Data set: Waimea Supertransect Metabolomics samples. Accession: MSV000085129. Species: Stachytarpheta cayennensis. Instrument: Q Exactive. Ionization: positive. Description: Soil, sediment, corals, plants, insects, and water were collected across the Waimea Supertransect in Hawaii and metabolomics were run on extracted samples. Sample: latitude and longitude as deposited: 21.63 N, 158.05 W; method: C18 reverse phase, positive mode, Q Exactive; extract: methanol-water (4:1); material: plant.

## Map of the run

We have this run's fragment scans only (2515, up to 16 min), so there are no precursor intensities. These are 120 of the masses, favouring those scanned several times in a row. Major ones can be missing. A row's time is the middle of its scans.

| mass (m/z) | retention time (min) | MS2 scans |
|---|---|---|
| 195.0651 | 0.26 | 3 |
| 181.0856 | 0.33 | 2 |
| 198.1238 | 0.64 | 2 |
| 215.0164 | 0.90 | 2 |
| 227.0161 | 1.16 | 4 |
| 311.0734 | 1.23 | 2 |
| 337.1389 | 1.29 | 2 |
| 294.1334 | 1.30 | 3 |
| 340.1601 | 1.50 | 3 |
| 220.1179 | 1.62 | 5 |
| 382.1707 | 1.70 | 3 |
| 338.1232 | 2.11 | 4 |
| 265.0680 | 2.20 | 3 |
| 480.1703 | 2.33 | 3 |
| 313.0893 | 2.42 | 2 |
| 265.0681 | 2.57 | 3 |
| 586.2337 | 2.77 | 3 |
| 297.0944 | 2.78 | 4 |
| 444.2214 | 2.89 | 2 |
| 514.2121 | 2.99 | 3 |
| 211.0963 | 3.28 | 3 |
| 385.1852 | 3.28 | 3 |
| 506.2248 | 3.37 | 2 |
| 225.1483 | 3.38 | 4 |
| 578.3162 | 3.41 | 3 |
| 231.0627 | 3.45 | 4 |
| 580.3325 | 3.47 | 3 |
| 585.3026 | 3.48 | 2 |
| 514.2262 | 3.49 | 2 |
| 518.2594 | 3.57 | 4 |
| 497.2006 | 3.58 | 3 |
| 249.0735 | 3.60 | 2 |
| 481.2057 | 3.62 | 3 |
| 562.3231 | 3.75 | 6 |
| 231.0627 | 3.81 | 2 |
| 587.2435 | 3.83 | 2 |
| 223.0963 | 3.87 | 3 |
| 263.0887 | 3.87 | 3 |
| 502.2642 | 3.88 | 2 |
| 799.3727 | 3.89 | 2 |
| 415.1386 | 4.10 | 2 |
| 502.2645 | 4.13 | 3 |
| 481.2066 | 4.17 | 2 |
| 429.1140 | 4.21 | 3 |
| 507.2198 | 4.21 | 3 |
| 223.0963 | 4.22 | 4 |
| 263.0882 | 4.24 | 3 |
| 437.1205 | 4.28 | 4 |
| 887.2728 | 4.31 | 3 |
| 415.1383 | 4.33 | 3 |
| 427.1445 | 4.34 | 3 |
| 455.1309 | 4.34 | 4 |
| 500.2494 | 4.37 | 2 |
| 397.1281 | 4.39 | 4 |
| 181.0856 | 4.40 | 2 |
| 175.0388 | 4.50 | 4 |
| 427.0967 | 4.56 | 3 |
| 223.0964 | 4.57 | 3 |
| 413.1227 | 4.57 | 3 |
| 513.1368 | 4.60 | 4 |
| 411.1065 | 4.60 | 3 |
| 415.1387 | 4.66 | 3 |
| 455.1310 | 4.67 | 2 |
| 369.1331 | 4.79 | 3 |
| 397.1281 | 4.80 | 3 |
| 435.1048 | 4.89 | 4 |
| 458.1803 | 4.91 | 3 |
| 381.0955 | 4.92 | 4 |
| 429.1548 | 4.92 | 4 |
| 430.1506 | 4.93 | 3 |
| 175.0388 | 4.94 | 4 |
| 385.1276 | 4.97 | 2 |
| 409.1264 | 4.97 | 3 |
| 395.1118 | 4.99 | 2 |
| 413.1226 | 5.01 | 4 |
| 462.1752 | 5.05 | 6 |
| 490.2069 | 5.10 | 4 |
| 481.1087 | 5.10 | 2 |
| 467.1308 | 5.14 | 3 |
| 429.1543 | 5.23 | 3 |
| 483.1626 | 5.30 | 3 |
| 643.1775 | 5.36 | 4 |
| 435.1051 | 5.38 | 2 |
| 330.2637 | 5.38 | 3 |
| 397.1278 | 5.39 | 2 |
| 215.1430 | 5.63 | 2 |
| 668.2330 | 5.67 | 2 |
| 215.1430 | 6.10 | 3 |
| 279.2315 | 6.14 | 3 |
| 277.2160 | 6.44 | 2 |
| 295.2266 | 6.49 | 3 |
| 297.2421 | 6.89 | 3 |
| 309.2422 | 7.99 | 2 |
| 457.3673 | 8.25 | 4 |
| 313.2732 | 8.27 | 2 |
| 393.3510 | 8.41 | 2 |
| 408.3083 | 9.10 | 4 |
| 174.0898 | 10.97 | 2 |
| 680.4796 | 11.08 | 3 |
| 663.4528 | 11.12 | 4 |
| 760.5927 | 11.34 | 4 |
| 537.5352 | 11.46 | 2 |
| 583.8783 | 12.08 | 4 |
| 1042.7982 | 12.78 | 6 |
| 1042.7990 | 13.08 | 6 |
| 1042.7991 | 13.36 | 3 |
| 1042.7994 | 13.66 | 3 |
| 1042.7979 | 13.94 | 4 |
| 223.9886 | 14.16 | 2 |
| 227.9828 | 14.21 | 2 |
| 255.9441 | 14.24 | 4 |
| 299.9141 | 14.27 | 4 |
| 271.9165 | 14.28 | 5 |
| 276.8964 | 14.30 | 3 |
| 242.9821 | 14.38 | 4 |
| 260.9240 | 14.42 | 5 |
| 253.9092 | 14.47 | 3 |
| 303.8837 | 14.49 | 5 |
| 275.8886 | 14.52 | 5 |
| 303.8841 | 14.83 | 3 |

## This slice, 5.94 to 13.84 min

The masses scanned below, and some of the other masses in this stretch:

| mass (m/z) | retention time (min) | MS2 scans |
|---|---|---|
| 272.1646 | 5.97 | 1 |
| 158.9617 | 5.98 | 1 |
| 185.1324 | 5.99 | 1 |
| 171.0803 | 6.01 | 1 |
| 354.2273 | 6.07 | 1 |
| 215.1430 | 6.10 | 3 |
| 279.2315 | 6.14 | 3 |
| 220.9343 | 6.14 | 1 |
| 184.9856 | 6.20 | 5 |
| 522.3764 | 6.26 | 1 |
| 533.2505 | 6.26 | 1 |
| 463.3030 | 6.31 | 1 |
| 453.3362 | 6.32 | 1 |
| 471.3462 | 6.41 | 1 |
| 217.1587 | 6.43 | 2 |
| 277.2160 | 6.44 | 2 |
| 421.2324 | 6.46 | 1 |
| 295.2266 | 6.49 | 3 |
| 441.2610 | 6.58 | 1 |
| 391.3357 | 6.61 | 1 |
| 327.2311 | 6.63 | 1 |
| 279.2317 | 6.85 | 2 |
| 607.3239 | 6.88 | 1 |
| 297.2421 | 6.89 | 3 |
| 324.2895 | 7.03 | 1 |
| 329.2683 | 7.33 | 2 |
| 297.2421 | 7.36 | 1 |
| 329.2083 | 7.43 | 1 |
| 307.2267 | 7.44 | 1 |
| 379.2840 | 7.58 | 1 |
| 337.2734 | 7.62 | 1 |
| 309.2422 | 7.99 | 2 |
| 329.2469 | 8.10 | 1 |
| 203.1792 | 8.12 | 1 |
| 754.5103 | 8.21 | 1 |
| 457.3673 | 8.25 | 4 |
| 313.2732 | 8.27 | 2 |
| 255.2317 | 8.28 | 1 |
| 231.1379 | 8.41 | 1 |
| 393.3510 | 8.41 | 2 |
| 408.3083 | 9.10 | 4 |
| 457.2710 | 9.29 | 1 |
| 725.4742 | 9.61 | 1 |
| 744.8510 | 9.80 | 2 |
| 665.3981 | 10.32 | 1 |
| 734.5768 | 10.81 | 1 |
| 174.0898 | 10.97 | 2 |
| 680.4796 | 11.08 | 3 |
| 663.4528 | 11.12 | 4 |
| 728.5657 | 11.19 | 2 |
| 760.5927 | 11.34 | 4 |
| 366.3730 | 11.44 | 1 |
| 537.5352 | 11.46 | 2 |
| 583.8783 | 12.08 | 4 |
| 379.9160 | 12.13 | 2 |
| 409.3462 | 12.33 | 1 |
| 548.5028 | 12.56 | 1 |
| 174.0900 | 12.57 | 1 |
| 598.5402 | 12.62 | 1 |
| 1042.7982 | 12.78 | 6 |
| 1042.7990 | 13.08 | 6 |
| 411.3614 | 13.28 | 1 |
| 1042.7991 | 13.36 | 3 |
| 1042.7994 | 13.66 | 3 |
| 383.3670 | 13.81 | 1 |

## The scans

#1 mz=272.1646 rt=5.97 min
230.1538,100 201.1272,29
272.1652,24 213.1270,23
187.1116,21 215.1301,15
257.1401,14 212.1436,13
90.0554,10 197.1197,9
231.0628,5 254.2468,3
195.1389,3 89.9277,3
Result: Ion formula C17H22NO2+; adduct and structure open.
Peaks: 272.1652 precursor; 230.1538 C15H20NO+ loss of C2H2O; 215.1301 C14H17NO+•; 213.1270 C15H17O+ loss of C2H5NO; 212.1436 C15H18N+ loss of C2H4O2; 201.1272 C14H17O+ loss of C3H5NO; 187.1116 C13H15O+ loss of C4H7NO; 90.0554 C3H8NO2+ loss of C14H14

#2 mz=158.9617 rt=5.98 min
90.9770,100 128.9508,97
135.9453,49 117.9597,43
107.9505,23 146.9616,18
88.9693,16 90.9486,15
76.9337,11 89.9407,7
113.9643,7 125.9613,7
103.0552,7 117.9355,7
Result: Likely salt cluster ion.

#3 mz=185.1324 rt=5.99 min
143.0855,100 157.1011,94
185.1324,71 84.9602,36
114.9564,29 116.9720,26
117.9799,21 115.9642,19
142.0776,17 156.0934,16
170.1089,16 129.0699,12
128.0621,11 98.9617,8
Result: Ion formula C14H17+; adduct and structure open. This scan alone may not settle the call.
Peaks: 185.1324 precursor; 170.1089 C13H14+•; 157.1011 C12H13+ loss of C2H4; 156.0934 C12H12+•; 143.0855 C11H11+ loss of C3H6; 142.0776 C11H10+•; 129.0699 C10H9+ loss of C4H8; 128.0621 C10H8+•

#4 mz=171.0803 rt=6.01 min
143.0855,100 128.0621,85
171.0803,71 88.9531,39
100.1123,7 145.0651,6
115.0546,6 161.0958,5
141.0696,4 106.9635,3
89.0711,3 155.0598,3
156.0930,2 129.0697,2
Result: Ion formula C12H11O+; adduct and structure open.
Peaks: 171.0803 precursor; 145.0651 C10H9O+ loss of C2H2; 143.0855 C11H11+ loss of CO; 141.0696 C11H9+ loss of CH2O; 128.0621 C10H8+•; 115.0546 C9H7+ loss of C3H4O

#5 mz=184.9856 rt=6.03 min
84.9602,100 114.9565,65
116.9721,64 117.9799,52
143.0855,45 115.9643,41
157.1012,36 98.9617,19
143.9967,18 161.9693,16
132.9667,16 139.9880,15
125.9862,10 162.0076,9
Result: Likely inorganic or metal-containing ion.

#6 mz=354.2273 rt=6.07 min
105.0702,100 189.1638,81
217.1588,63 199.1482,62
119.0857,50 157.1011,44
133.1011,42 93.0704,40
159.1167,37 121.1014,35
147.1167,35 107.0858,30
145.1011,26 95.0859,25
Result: Likely formula C19H28O5 ([M+NH4]+, ion C19H32NO5+).
Peaks: 217.1588 C15H21O+ loss of C4H11NO4; 189.1638 C14H21+ loss of C5H11NO5; 159.1167 C12H15+ loss of C7H17NO5; 157.1011 C12H13+; 147.1167 C11H15+; 145.1011 C11H13+; 133.1011 C10H13+; 121.1014 C9H13+; 119.0857 C9H11+; 107.0858 C8H11+; 105.0702 C8H9+; 95.0859 C7H11+; 93.0704 C7H9+

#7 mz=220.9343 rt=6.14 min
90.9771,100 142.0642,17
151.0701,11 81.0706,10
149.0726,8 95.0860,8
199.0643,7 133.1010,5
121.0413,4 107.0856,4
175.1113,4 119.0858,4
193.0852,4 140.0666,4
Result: No confident match or formula.

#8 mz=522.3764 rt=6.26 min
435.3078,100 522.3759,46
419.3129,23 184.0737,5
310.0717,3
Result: Ion formula probably C28H53NNaO6+. This scan alone may not settle the call.
Peaks: 522.3759 precursor; 435.3078 C24H44NaO5+ loss of C4H9NO; 419.3129 C24H44NaO4+ loss of C4H9NO2

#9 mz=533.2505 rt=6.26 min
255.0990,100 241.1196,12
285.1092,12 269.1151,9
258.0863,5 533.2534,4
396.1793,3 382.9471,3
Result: Formula candidates: C30H38NaO7+ 0.77. If right, neutral C30H38O7, [M+Na]+. If C30H38NaO7+: fragments: 285.1092 C15H18NaO4+, 269.1151 C15H18NaO3+, 255.0990 C14H16NaO3+, 241.1196 C14H18NaO2+.

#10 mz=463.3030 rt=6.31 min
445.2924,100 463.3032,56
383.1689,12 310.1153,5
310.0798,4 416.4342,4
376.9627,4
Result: Formula candidates: C25H44NaO6+ 0.46.

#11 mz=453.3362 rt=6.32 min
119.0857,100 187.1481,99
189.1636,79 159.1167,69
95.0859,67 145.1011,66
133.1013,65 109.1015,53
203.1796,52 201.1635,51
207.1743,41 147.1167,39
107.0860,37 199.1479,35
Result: [M+H-H2O]+ of C30H46O4; a weak lead is C=C(C)C1CCC2(C(=O)O)CCC3(C)C(CCC4C5(C)CCC(=O)C(C)(C)C5C(O)CC43C)C12 or something close to it. Likely class: Prenol lipids.
Peaks: 207.1743 C14H23O+; 203.1796 C15H23+; 201.1635 C15H21+; 199.1479 C15H19+; 189.1636 C14H21+; 187.1481 C14H19+; 159.1167 C12H15+; 147.1167 C11H15+; 145.1011 C11H13+; 133.1013 C10H13+; 119.0857 C9H11+; 109.1015 C8H13+; 107.0860 C8H11+; 95.0859 C7H11+
Possible structures (probability): C=C(C)C1CCC2(C(=O)O)CCC3(C)C(CCC4C5(C)CCC(=O)C(C)(C)C5C(O)CC43C)C12 as [M+H-H2O]+ (21%); CC(C)C1C2CC3(CCC4(C)C(=CCC5C6(C)CCC(=O)C(C)(C)C6CCC54C)C13)C(=O)O2 as [M+H]+ (4%); other (75%)

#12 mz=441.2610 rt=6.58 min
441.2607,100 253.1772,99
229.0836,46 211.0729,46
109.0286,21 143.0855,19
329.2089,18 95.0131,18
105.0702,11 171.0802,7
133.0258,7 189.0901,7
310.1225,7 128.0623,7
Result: Ion formula probably C25H38NaO5+. Another ion of the same compound would help confirm this.
Peaks: 441.2607 precursor; 329.2089 C19H30NaO3+ loss of C6H8O2; 253.1772 C13H26NaO3+ loss of C12H12O2; 229.0836 C12H14NaO3+; 211.0729 C12H12NaO2+; 171.0802 C12H11O+; 143.0855 C11H11+; 133.0258 C6H6NaO2+; 109.0286 C6H5O2+; 105.0702 C8H9+; 95.0131 C5H3O2+

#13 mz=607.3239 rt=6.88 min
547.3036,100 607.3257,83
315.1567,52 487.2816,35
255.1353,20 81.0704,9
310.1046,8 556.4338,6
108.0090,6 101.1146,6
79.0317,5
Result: Ion formula C34H48NaO8+; adduct and structure open.
Peaks: 607.3257 precursor; 547.3036 C32H44NaO6+ loss of C2H4O2; 487.2816 C30H40NaO4+ loss of C4H8O4; 315.1567 C17H24NaO4+; 255.1353 C15H20NaO2+; 81.0704 C6H9+

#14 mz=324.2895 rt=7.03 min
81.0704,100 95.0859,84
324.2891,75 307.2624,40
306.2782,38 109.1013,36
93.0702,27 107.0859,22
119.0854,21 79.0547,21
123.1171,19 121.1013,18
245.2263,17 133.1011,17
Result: Ion formula C20H38NO2+; adduct and structure open.
Peaks: 324.2891 precursor; 245.2263 C18H29+; 133.1011 C10H13+; 123.1171 C9H15+; 121.1013 C9H13+; 119.0854 C9H11+; 109.1013 C8H13+; 107.0859 C8H11+; 95.0859 C7H11+; 93.0702 C7H9+; 81.0704 C6H9+; 79.0547 C6H7+

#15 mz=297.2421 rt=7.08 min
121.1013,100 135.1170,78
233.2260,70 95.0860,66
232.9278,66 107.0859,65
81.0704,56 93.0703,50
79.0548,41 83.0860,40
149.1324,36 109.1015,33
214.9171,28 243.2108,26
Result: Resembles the [M+H]+ spectrum of 8-hydroxy-8-(3-octyloxiran-2-yl)octanoic acid (CCCCCCCCC1OC1C(O)CCCCCCC(=O)O, m/z 315.2530); the precursor differs by -H2O. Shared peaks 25, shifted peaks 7. Ion formula C18H33O3+. Treat the relationship as a lead only.
Peaks: 243.2108 C18H27+ loss of 3 H2O; 233.2260 C17H29+ loss of CH2O2 + H2O; 149.1324 C11H17+ loss of C7H16O3; 135.1170 C10H15+ loss of C8H18O3; 121.1013 C9H13+ loss of C9H20O3; 109.1015 C8H13+ loss of C10H20O3; 107.0859 C8H11+ loss of C10H22O3; 95.0860 C7H11+; 93.0703 C7H9+; 83.0860 C6H11+; 81.0704 C6H9+; 79.0548 C6H7+

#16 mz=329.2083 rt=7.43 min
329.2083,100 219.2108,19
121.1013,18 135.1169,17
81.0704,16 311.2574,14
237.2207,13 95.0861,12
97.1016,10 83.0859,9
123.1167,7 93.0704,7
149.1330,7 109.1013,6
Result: Ion formula C19H30NaO3+; adduct and structure open. Another ion of the same compound would help confirm this.
Peaks: 329.2083 precursor; 237.2207 C16H29O+ loss of C3HNaO2; 219.2108 C16H27+ loss of C3H3NaO3; 149.1330 C11H17+ loss of C8H13NaO3; 135.1169 C10H15+ loss of C9H15NaO3; 123.1167 C9H15+; 121.1013 C9H13+; 109.1013 C8H13+; 97.1016 C7H13+; 95.0861 C7H11+; 93.0704 C7H9+; 83.0859 C6H11+; 81.0704 C6H9+

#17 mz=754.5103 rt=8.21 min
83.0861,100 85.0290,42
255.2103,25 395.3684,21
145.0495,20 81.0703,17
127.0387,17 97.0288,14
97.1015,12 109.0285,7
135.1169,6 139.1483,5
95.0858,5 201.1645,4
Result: Ion formula probably C41H72NO11+.
Peaks: 395.3684 C29H47+; 255.2103 C19H27+; 201.1645 C15H21+; 145.0495 C6H9O4+; 139.1483 C10H19+; 135.1169 C10H15+; 127.0387 C6H7O3+; 109.0285 C6H5O2+; 97.1015 C7H13+; 97.0288 C5H5O2+; 95.0858 C7H11+; 85.0290 C4H5O2+; 83.0861 C6H11+; 81.0703 C6H9+

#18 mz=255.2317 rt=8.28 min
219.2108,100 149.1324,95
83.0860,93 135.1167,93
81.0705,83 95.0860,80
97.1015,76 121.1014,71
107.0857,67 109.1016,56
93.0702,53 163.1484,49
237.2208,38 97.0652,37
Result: Ion formula C16H31O2+; adduct and structure open.
Peaks: 237.2208 C16H29O+ loss of H2O; 219.2108 C16H27+ loss of 2 H2O; 135.1167 C10H15+; 121.1014 C9H13+; 109.1016 C8H13+ loss of C8H18O2; 107.0857 C8H11+; 97.1015 C7H13+ loss of C9H18O2; 97.0652 C6H9O+ loss of C10H22O; 95.0860 C7H11+ loss of C9H20O2; 93.0702 C7H9+; 83.0860 C6H11+ loss of C10H20O2; 81.0705 C6H9+ loss of C10H22O2

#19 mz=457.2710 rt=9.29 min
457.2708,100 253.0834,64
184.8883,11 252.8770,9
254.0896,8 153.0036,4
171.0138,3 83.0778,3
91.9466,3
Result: Formula candidates: C24H42O6P+ 0.18.

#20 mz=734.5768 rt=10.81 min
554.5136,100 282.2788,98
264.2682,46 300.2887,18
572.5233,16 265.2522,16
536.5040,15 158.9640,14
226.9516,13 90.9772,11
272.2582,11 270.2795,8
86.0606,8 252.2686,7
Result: Likely formula C40H79NO10 ([M+H]+, ion C40H80NO10+).
Peaks: 554.5136 C34H68NO4+ loss of C6H12O6; 536.5040 C34H66NO3+ loss of C6H14O7; 282.2788 C18H36NO+; 272.2582 C16H34NO2+; 270.2795 C17H36NO+; 265.2522 C18H33O+; 264.2682 C18H34N+; 252.2686 C17H34N+; 86.0606 C4H8NO+

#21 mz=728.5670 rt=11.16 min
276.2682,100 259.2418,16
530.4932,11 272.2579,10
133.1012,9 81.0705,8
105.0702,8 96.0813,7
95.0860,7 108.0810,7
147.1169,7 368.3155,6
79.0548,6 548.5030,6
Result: Lipid HexCer 35:2;O3 (C41H77NO9, [M+H]+); chains and positions are not fixed.
Peaks: 548.5030 C35H66NO3+ loss of C6H12O6; 530.4932 C35H64NO2+ loss of C6H14O7; 368.3155 C22H42NO3+; 276.2682 C19H34N+; 272.2579 C16H34NO2+; 259.2418 C19H31+; 147.1169 C11H15+; 133.1012 C10H13+; 108.0810 C7H10N+; 105.0702 C8H9+; 96.0813 C6H10N+; 95.0860 C7H11+; 81.0705 C6H9+; 79.0548 C6H7+

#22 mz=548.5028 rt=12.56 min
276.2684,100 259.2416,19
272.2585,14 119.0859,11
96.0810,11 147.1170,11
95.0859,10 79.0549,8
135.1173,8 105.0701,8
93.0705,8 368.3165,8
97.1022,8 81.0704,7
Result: Ion formula C35H66NO3+; adduct and structure open.
Peaks: 368.3165 C22H42NO3+ loss of C13H24; 276.2684 C19H34N+; 272.2585 C16H34NO2+; 259.2416 C19H31+; 147.1170 C11H15+; 135.1173 C10H15+; 119.0859 C9H11+; 105.0701 C8H9+; 97.1022 C7H13+; 96.0810 C6H10N+; 95.0859 C7H11+; 93.0705 C7H9+; 81.0704 C6H9+; 79.0549 C6H7+

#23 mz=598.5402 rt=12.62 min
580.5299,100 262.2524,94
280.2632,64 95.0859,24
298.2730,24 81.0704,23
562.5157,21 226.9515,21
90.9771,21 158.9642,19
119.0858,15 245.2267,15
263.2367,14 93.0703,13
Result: Probably Cer 36:1;O4, C36H71NO5, as [M+H]+.
Peaks: 580.5299 C36H70NO4+ loss of H2O; 280.2632 C18H34NO+; 263.2367 C18H31O+; 262.2524 C18H32N+; 245.2267 C18H29+; 119.0858 C9H11+; 95.0859 C7H11+; 93.0703 C7H9+; 81.0704 C6H9+

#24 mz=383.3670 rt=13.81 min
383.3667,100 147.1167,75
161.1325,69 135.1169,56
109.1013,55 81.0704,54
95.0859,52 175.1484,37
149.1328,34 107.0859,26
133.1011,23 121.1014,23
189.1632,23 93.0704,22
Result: Ion formula C28H47+; adduct and structure open. Likely class: Steroids and steroid derivatives.
Peaks: 383.3667 precursor; 189.1632 C14H21+ loss of C14H26; 175.1484 C13H19+; 161.1325 C12H17+; 149.1328 C11H17+; 147.1167 C11H15+; 135.1169 C10H15+; 133.1011 C10H13+; 121.1014 C9H13+; 109.1013 C8H13+; 107.0859 C8H11+; 95.0859 C7H11+; 93.0704 C7H9+; 81.0704 C6H9+
Possible structures (probability): Campesterol, CC(C)C(C)CCC(C)C1CCC2C3CC=C4CC(O)CCC4(C)C3CCC12C as [M+H-H2O]+ (26%); 6alpha-hydroxycampestanol, CC(C)C(C)CCC(C)C1CCC2C3CC(O)C4CC(O)CCC4(C)C3CCC12C as [M+H-2H2O]+ (4%); other (70%)

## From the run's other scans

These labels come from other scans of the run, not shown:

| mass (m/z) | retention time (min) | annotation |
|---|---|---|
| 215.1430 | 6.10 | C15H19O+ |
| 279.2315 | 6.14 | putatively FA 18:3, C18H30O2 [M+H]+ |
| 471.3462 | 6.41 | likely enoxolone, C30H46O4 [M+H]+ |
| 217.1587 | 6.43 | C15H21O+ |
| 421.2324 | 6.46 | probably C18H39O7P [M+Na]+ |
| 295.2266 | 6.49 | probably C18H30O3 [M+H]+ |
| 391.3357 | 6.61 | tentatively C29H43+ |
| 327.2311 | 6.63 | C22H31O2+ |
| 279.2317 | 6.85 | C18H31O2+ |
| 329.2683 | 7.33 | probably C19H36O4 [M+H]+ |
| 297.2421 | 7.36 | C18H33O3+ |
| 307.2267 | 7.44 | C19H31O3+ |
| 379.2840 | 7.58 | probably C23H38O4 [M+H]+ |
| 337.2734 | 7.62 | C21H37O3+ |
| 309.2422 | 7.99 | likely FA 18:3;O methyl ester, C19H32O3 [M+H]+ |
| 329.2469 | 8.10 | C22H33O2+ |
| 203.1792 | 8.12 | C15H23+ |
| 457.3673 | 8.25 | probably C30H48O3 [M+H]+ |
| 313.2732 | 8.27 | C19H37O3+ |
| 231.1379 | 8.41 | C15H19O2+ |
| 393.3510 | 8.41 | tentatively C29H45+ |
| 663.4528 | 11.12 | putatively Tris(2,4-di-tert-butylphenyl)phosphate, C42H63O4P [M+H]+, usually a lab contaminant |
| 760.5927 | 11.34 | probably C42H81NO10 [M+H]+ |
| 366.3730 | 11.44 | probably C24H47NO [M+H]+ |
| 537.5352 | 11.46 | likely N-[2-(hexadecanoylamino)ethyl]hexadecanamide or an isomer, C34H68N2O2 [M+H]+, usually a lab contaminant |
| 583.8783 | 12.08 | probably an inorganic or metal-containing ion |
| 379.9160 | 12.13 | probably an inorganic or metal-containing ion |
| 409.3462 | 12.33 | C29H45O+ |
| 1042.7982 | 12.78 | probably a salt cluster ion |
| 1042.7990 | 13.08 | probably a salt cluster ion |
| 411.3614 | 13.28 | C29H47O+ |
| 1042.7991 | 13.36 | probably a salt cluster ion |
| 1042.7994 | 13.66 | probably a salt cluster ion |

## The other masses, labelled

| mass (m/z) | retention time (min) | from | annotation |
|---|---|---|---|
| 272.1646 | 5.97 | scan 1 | C17H22NO2+ |
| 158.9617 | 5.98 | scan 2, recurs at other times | probably a salt cluster ion (perhaps background, or a peak's tail) |
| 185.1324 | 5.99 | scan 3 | probably C14H17+ |
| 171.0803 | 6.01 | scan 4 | C12H11O+ |
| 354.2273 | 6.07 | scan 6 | probably C19H28O5 [M+NH4]+ |
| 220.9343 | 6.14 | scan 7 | unknown |
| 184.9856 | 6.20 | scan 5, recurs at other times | probably an inorganic or metal-containing ion (perhaps background, or a peak's tail) |
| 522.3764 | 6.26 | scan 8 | tentatively C28H53NNaO6+ |
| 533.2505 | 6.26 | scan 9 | unknown |
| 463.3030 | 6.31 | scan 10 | unknown |
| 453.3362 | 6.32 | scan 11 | tentatively C=C(C)C1CCC2(C(=O)O)CCC3(C)C(CCC4C5(C)CCC(=O)C(C)(C)C5C(O)CC43C)C12 or an isomer, C30H46O4 [M+H-H2O]+ |
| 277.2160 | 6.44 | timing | probably [M+H-H2O]+ of the molecule that gives 295.2266 (C18H30O3) |
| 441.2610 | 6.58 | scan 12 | tentatively C25H38NaO5+ |
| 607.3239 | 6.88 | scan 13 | C34H48NaO8+ |
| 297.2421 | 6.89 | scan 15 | C18H33O3+ |
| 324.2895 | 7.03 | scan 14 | C20H38NO2+ |
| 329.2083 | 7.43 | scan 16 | probably C19H30NaO3+ |
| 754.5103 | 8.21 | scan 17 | tentatively C41H72NO11+ |
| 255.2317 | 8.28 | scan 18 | C16H31O2+ |
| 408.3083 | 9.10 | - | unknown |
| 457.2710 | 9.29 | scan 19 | unknown |
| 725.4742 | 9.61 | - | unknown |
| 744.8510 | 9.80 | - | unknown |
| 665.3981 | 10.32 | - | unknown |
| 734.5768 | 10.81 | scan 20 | probably C40H79NO10 [M+H]+ |
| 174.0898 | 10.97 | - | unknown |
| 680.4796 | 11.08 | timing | probably [M+NH4]+ of the molecule that gives 663.4528 (putatively Tris(2,4-di-tert-butylphenyl)phosphate), usually a lab contaminant |
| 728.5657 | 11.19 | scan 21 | HexCer 35:2;O3, C41H77NO9 [M+H]+ |
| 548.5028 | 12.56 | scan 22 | C35H66NO3+ |
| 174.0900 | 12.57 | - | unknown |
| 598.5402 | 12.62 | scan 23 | likely Cer 36:1;O4, C36H71NO5 [M+H]+ |
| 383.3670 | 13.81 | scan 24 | C28H47+ |

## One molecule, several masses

- At 6.49 min, 2 masses probably come from one molecule, C18H30O3: 295.2266 [M+H]+ and 277.2160 [M+H-H2O]+.
- At 11.12 min, 2 masses probably come from one molecule, putatively Tris(2,4-di-tert-butylphenyl)phosphate (C42H63O4P), usually a lab contaminant: 663.4528 [M+H]+ and 680.4796 [M+NH4]+.